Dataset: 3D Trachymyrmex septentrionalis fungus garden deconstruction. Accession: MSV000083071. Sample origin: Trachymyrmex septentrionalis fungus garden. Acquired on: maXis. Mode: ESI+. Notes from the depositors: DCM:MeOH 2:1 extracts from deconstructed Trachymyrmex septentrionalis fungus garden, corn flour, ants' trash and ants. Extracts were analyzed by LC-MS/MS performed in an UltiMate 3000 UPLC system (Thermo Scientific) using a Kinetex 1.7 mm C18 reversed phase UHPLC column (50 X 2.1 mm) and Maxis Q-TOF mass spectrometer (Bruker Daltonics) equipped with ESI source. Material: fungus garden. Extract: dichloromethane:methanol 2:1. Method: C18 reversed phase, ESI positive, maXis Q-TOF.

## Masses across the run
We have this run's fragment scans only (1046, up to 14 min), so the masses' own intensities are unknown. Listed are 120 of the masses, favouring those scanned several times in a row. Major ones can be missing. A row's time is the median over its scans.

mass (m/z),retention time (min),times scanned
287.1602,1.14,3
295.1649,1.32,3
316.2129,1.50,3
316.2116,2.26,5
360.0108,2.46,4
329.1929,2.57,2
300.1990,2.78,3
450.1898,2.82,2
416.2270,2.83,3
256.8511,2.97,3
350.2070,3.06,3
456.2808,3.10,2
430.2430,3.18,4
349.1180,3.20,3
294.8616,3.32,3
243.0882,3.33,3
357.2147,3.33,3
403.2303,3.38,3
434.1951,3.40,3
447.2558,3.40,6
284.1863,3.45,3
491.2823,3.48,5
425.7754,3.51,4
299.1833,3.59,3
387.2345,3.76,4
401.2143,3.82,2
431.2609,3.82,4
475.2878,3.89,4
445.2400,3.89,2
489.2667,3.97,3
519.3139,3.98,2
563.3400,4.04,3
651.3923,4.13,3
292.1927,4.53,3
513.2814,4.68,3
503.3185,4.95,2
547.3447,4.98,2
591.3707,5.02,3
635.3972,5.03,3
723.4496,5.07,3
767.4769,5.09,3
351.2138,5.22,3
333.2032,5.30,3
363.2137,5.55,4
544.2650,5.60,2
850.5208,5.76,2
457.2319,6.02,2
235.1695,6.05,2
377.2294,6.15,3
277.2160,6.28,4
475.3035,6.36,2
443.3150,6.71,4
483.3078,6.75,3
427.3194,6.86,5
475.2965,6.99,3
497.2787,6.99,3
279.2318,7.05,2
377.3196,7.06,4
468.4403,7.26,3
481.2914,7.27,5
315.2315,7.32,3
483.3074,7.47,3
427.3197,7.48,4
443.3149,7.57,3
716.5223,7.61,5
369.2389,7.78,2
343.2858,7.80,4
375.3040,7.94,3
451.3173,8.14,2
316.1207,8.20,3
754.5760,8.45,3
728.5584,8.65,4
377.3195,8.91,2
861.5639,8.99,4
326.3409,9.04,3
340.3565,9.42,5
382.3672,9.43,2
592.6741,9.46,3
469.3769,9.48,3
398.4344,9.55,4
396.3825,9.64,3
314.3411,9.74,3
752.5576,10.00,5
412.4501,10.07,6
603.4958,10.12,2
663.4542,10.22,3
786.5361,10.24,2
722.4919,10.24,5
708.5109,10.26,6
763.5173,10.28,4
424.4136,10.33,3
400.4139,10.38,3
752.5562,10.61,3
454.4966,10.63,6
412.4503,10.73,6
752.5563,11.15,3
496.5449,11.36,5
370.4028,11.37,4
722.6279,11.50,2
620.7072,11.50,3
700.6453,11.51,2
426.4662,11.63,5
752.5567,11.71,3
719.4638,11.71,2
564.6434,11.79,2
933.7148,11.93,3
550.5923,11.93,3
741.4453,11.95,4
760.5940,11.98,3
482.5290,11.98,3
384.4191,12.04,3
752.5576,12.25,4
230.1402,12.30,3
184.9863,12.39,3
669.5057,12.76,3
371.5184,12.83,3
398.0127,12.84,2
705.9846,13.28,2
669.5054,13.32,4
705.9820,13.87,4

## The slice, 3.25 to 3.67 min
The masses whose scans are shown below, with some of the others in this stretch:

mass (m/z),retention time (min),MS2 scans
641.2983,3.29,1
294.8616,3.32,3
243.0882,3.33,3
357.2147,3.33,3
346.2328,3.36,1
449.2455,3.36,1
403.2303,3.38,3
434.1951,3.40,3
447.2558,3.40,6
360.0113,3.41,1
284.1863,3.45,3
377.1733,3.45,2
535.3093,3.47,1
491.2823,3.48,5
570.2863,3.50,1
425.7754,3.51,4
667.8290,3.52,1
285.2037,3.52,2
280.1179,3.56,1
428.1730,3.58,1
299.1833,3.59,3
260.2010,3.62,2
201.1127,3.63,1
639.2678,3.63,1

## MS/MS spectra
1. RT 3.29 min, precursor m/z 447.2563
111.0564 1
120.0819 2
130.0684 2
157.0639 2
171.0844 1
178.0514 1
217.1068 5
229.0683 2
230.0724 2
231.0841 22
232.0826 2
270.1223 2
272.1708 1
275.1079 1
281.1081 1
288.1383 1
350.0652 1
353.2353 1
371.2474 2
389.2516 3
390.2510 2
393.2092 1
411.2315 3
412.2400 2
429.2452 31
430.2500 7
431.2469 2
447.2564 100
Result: C20H40NaO9+; most likely C20H40O9 as [M+Na]+. No structure assigned.
Peaks:
  229.0683 = C8H14NaO6+
  231.0841 = C8H16NaO6+
  353.2353 = C20H33O5+
  389.2516 = C18H38NaO7+ (C2H2O2 lost)
  429.2452 = C20H38NaO8+ (H2O lost)
  447.2564 = C20H40NaO9+ precursor

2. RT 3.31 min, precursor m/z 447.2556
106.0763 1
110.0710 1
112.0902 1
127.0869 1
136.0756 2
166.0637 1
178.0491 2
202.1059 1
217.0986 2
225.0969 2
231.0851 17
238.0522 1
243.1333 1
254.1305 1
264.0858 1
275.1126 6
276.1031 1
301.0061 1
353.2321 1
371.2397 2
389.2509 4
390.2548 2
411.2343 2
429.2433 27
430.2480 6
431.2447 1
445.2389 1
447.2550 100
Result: C20H40NaO9+; most likely C20H40O9 as [M+Na]+. No structure assigned.

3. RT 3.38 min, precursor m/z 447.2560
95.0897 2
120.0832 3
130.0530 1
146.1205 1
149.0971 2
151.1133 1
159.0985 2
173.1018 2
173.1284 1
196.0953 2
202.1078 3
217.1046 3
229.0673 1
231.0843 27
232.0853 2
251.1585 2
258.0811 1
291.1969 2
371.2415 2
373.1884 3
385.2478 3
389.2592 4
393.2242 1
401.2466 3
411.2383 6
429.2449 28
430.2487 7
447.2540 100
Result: Precursor loses 2 H2O to 411.2383. Fragments with one fitting formula: 149.0971 C10H13O+. No confident formula. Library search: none.

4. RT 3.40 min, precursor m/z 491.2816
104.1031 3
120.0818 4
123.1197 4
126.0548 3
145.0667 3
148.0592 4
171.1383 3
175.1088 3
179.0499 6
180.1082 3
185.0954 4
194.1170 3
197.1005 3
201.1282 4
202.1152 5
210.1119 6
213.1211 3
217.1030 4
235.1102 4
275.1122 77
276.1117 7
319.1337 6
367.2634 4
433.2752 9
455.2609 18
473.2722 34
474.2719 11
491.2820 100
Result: Precursor loses H2O to 473.2722, 2 H2O to 455.2609. Fragments with one fitting formula: 120.0818 C8H10N+. No confident formula. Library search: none.

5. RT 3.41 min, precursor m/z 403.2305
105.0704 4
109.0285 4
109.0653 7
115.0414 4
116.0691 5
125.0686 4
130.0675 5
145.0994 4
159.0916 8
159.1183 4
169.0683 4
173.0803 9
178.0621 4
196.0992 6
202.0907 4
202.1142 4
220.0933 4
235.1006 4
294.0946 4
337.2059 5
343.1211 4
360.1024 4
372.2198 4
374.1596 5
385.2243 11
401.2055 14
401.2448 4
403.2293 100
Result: Fragments with one fitting formula: 159.1183 C12H15+, 159.0916 C10H11N2+, 105.0704 C8H9+. Commonly read as 159.0916 (tryptophan immonium), though other structures fit. No confident formula. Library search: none.

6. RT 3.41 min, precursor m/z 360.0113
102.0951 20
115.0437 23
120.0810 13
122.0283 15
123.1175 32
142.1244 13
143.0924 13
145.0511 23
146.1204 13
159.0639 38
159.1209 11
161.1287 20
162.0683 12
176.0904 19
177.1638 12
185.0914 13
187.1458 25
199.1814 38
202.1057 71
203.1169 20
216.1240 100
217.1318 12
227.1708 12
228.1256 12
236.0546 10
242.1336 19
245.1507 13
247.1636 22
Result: Fragments with one fitting formula: 143.0924 C5H11N4O+, 123.1175 C9H15+, 120.0810 C8H10N+. No confident formula. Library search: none.

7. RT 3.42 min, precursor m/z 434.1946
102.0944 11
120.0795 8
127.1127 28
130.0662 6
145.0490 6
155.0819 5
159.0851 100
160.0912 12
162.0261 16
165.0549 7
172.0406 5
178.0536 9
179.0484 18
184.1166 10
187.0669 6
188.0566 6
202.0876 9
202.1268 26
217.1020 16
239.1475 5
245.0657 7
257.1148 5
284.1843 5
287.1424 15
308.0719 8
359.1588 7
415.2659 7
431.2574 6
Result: C18H32N3O7S+; most likely C18H31N3O7S as [M+H]+. No structure assigned. Class: Carboxylic acids and derivatives. A better scan would help confirm this.
Peaks:
  127.1127 = C8H15O+
  130.0662 = C9H8N+
  155.0819 = C7H11N2O2+
  159.0851 = C8H15OS+
  162.0261 = C8H6N2S+•
  165.0549 = C9H9O3+
  172.0406 = C10H6NO2+
  178.0536 = C6H12NO3S+
  184.1166 = C10H18NS+
  188.0566 = C7H10NO5+
  202.0876 = C12H12NO2+
  202.1268 = C10H20NOS+
  239.1475 = C14H23OS+
  245.0657 = C10H13O7+
  257.1148 = C11H17N2O5+
  284.1843 = C10H26N3O6+
  287.1424 = C13H23N2O3S+
Possible structures for C18H31N3O7S [M+H]+ (probability):
  CCCCCC(=O)CCSCC(NC(=O)CCC(N)C(=O)O)C(=O)NCC(=O)O (in silico), p=16%
  none of these, p=84%

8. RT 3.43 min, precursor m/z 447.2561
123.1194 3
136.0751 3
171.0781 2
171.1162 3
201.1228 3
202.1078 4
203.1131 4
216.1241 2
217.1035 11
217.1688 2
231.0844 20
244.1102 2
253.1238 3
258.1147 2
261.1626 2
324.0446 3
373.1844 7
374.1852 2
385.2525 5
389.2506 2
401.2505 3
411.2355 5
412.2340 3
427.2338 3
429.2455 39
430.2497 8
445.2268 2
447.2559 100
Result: C20H40NaO9+; most likely C20H40O9 as [M+Na]+. No structure assigned. A better scan would help confirm this.
Peaks:
  231.0844 = C8H16NaO6+
  373.1844 = C16H30NaO8+ (C4H10O lost)
  389.2506 = C18H38NaO7+ (C2H2O2 lost)
  401.2505 = C19H38NaO7+ (CH2O2 lost)
  429.2455 = C20H38NaO8+ (H2O lost)
  447.2559 = C20H40NaO9+ precursor

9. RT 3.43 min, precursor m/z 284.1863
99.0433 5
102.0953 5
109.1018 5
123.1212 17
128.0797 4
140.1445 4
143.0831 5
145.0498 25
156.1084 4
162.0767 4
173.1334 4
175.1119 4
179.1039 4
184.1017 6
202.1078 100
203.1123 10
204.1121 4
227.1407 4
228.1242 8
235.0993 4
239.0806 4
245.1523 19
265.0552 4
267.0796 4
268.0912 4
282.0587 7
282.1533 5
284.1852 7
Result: Ion formula probably C15H26NO4+.
Peaks:
  99.0433 = C5H7O2+
  109.1018 = C8H13+
  145.0498 = C6H9O4+
  175.1119 = C12H15O+
  202.1078 = C9H16NO4+ (C6H10 lost)
  228.1242 = C11H18NO4+ (C4H8 lost)
  284.1852 = C15H26NO4+ precursor

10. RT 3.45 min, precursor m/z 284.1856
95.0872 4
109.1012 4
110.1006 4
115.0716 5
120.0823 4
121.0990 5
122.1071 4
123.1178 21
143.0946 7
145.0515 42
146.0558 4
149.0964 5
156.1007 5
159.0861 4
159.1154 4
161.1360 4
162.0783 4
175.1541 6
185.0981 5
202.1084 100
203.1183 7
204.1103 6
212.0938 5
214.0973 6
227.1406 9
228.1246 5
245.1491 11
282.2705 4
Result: Ion formula probably C15H26NO4+.
Peaks:
  123.1178 = C9H15+
  149.0964 = C10H13O+
  202.1084 = C9H16NO4+ (C6H10 lost)
  212.0938 = C10H14NO4+ (C5H12 lost)
  228.1246 = C11H18NO4+ (C4H8 lost)

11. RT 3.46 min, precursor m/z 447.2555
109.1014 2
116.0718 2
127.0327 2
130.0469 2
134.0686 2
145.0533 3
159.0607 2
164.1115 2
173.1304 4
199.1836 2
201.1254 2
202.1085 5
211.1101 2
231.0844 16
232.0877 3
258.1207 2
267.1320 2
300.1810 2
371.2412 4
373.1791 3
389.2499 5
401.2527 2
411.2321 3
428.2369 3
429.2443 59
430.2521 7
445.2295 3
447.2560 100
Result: Ion formula probably C20H40NaO9+. A better scan would help confirm this.

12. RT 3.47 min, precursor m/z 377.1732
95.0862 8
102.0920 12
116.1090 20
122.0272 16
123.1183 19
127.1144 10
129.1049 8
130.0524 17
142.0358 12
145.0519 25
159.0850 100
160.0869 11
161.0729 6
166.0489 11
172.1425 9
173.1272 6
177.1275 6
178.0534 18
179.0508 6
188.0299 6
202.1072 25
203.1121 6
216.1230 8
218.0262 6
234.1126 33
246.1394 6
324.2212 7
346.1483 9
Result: C16H29N2O6S+; most likely C16H28N2O6S as [M+H]+. No structure assigned. Class: Carboxylic acids and derivatives. A better scan would help confirm this.
Peaks:
  95.0862 = C7H11+
  102.0920 = C5H12NO+
  122.0272 = C3H8NO2S+
  123.1183 = C9H15+
  130.0524 = C8H6N2+•
  142.0358 = C2H8NO6+
  145.0519 = C9H7NO+•
  159.0850 = C8H15OS+
  177.1275 = C12H17O+
  178.0534 = C6H12NO3S+
  179.0508 = C13H7O+
  202.1072 = C9H16NO4+
  216.1230 = C10H18NO4+
  234.1126 = C13H16NO3+
Possible structures for C16H28N2O6S [M+H]+ (probability):
  CCCCCC(=O)CCSCC(NC(=O)CCC(N)C(=O)O)C(=O)O (in silico), p=17%
  none of these, p=83%

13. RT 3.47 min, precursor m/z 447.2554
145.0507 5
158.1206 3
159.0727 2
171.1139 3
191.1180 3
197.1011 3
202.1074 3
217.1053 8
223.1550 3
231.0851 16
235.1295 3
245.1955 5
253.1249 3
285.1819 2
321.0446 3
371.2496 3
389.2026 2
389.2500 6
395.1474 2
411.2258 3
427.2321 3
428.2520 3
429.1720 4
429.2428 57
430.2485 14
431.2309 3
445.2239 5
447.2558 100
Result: Ion formula probably C20H40NaO9+. A better scan would help confirm this.

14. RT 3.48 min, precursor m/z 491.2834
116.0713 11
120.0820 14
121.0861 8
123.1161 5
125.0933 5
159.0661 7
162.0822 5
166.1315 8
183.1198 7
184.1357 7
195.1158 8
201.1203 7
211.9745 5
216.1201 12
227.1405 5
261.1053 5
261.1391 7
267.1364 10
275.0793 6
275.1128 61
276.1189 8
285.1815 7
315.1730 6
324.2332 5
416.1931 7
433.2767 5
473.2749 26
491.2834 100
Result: Precursor loses H2O to 473.2749. Fragments with one fitting formula: 121.0861 C5H13O3+, 120.0820 C8H10N+, 116.0713 C5H10NO2+. Commonly read as 120.0820 (phenylalanine immonium), though other structures fit. No confident formula. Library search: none.

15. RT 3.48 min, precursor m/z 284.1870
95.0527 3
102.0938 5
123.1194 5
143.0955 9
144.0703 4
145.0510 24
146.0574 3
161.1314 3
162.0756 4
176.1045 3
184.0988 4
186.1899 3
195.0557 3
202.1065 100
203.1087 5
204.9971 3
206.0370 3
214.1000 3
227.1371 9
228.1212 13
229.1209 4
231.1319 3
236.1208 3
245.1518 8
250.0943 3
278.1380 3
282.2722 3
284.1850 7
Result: Composition C15H26NO4+; not identified further. A better scan would help confirm this.

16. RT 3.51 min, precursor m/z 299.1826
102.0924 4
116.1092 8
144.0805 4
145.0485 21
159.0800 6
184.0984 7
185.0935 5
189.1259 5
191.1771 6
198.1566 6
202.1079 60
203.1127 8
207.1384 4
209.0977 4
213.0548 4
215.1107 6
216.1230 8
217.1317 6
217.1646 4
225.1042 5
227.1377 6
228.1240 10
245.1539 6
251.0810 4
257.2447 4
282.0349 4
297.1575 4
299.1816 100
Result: Fragments with one fitting formula: 102.0924 C5H12NO+. No confident formula. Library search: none.

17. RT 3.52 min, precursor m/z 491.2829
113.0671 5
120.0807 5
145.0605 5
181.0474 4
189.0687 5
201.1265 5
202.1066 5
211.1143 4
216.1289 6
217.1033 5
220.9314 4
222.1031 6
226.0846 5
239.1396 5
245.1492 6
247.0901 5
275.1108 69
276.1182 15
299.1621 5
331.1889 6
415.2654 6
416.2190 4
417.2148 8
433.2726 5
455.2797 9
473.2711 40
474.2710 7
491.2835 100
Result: Fragments with one fitting formula: 145.0605 C5H9N2O3+, 120.0807 C8H10N+. No confident formula. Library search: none.

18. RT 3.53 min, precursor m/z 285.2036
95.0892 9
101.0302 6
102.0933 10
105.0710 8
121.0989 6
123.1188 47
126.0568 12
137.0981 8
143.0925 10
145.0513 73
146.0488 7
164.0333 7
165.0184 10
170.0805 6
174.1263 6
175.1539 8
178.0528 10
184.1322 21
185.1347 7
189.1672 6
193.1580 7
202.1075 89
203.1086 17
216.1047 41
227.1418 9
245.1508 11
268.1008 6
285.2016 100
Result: Fragments with one fitting formula: 143.0925 C5H11N4O+. No confident formula. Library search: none.

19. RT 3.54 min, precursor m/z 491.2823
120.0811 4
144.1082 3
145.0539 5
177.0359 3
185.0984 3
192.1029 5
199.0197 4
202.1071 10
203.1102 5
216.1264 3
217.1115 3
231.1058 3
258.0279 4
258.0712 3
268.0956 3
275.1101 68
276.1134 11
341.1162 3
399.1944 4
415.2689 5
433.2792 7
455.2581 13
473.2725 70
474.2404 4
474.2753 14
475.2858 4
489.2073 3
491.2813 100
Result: Precursor loses H2O to 473.2725. Fragments with one fitting formula: 120.0811 C8H10N+. No confident formula. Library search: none.

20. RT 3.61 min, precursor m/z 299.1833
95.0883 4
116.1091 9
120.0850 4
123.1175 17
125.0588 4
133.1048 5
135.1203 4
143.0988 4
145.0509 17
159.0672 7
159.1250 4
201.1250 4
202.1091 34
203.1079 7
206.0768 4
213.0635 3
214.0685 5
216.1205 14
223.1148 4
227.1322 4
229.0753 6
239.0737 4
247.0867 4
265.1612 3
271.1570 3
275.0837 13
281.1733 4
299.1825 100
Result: Precursor loses H2O to 281.1733. Fragments with one fitting formula: 123.1175 C9H15+. No confident formula. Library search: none.

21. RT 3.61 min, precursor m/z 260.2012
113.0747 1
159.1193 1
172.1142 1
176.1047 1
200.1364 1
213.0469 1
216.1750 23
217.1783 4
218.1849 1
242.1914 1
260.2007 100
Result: Ion formula probably C17H26NO+.
Peaks:
  216.1750 = C15H22N+ (C2H4O lost)
  260.2007 = C17H26NO+ precursor

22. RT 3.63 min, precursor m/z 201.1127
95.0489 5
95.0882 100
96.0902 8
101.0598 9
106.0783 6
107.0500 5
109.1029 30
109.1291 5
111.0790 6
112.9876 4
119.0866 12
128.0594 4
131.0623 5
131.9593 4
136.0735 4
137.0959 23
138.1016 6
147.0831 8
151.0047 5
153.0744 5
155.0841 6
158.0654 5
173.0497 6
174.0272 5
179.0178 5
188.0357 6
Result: Ion formula probably C10H17O4+. A better scan would help confirm this. Some main peaks are unassigned, so the spectrum may be mixed.

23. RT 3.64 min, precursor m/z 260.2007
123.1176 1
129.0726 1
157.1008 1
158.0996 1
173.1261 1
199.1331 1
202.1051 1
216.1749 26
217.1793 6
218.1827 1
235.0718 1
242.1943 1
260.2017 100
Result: Ion formula probably C17H26NO+.
Peaks:
  216.1749 = C15H22N+ (C2H4O lost)
  260.2017 = C17H26NO+ precursor

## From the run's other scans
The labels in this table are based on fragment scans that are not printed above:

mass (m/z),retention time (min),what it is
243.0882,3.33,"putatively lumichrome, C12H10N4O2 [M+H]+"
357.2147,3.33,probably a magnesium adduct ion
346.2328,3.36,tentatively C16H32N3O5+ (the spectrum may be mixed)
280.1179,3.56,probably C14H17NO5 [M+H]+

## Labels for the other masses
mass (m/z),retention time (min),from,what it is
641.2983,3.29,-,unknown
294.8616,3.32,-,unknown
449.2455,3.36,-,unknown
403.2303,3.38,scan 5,unknown
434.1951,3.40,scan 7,probably C18H31N3O7S [M+H]+
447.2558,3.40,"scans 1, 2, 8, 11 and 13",probably C20H40O9 [M+Na]+
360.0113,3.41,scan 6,unknown
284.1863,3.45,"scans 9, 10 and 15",tentatively C15H26NO4+
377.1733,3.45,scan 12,probably C16H28N2O6S [M+H]+
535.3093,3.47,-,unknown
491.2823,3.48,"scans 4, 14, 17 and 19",unknown
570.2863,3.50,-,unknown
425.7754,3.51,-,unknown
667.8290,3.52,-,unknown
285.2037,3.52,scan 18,unknown
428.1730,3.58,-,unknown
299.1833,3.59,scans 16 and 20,unknown
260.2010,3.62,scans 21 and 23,tentatively C17H26NO+
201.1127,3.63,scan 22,tentatively C10H17O4+ (the spectrum may be mixed)
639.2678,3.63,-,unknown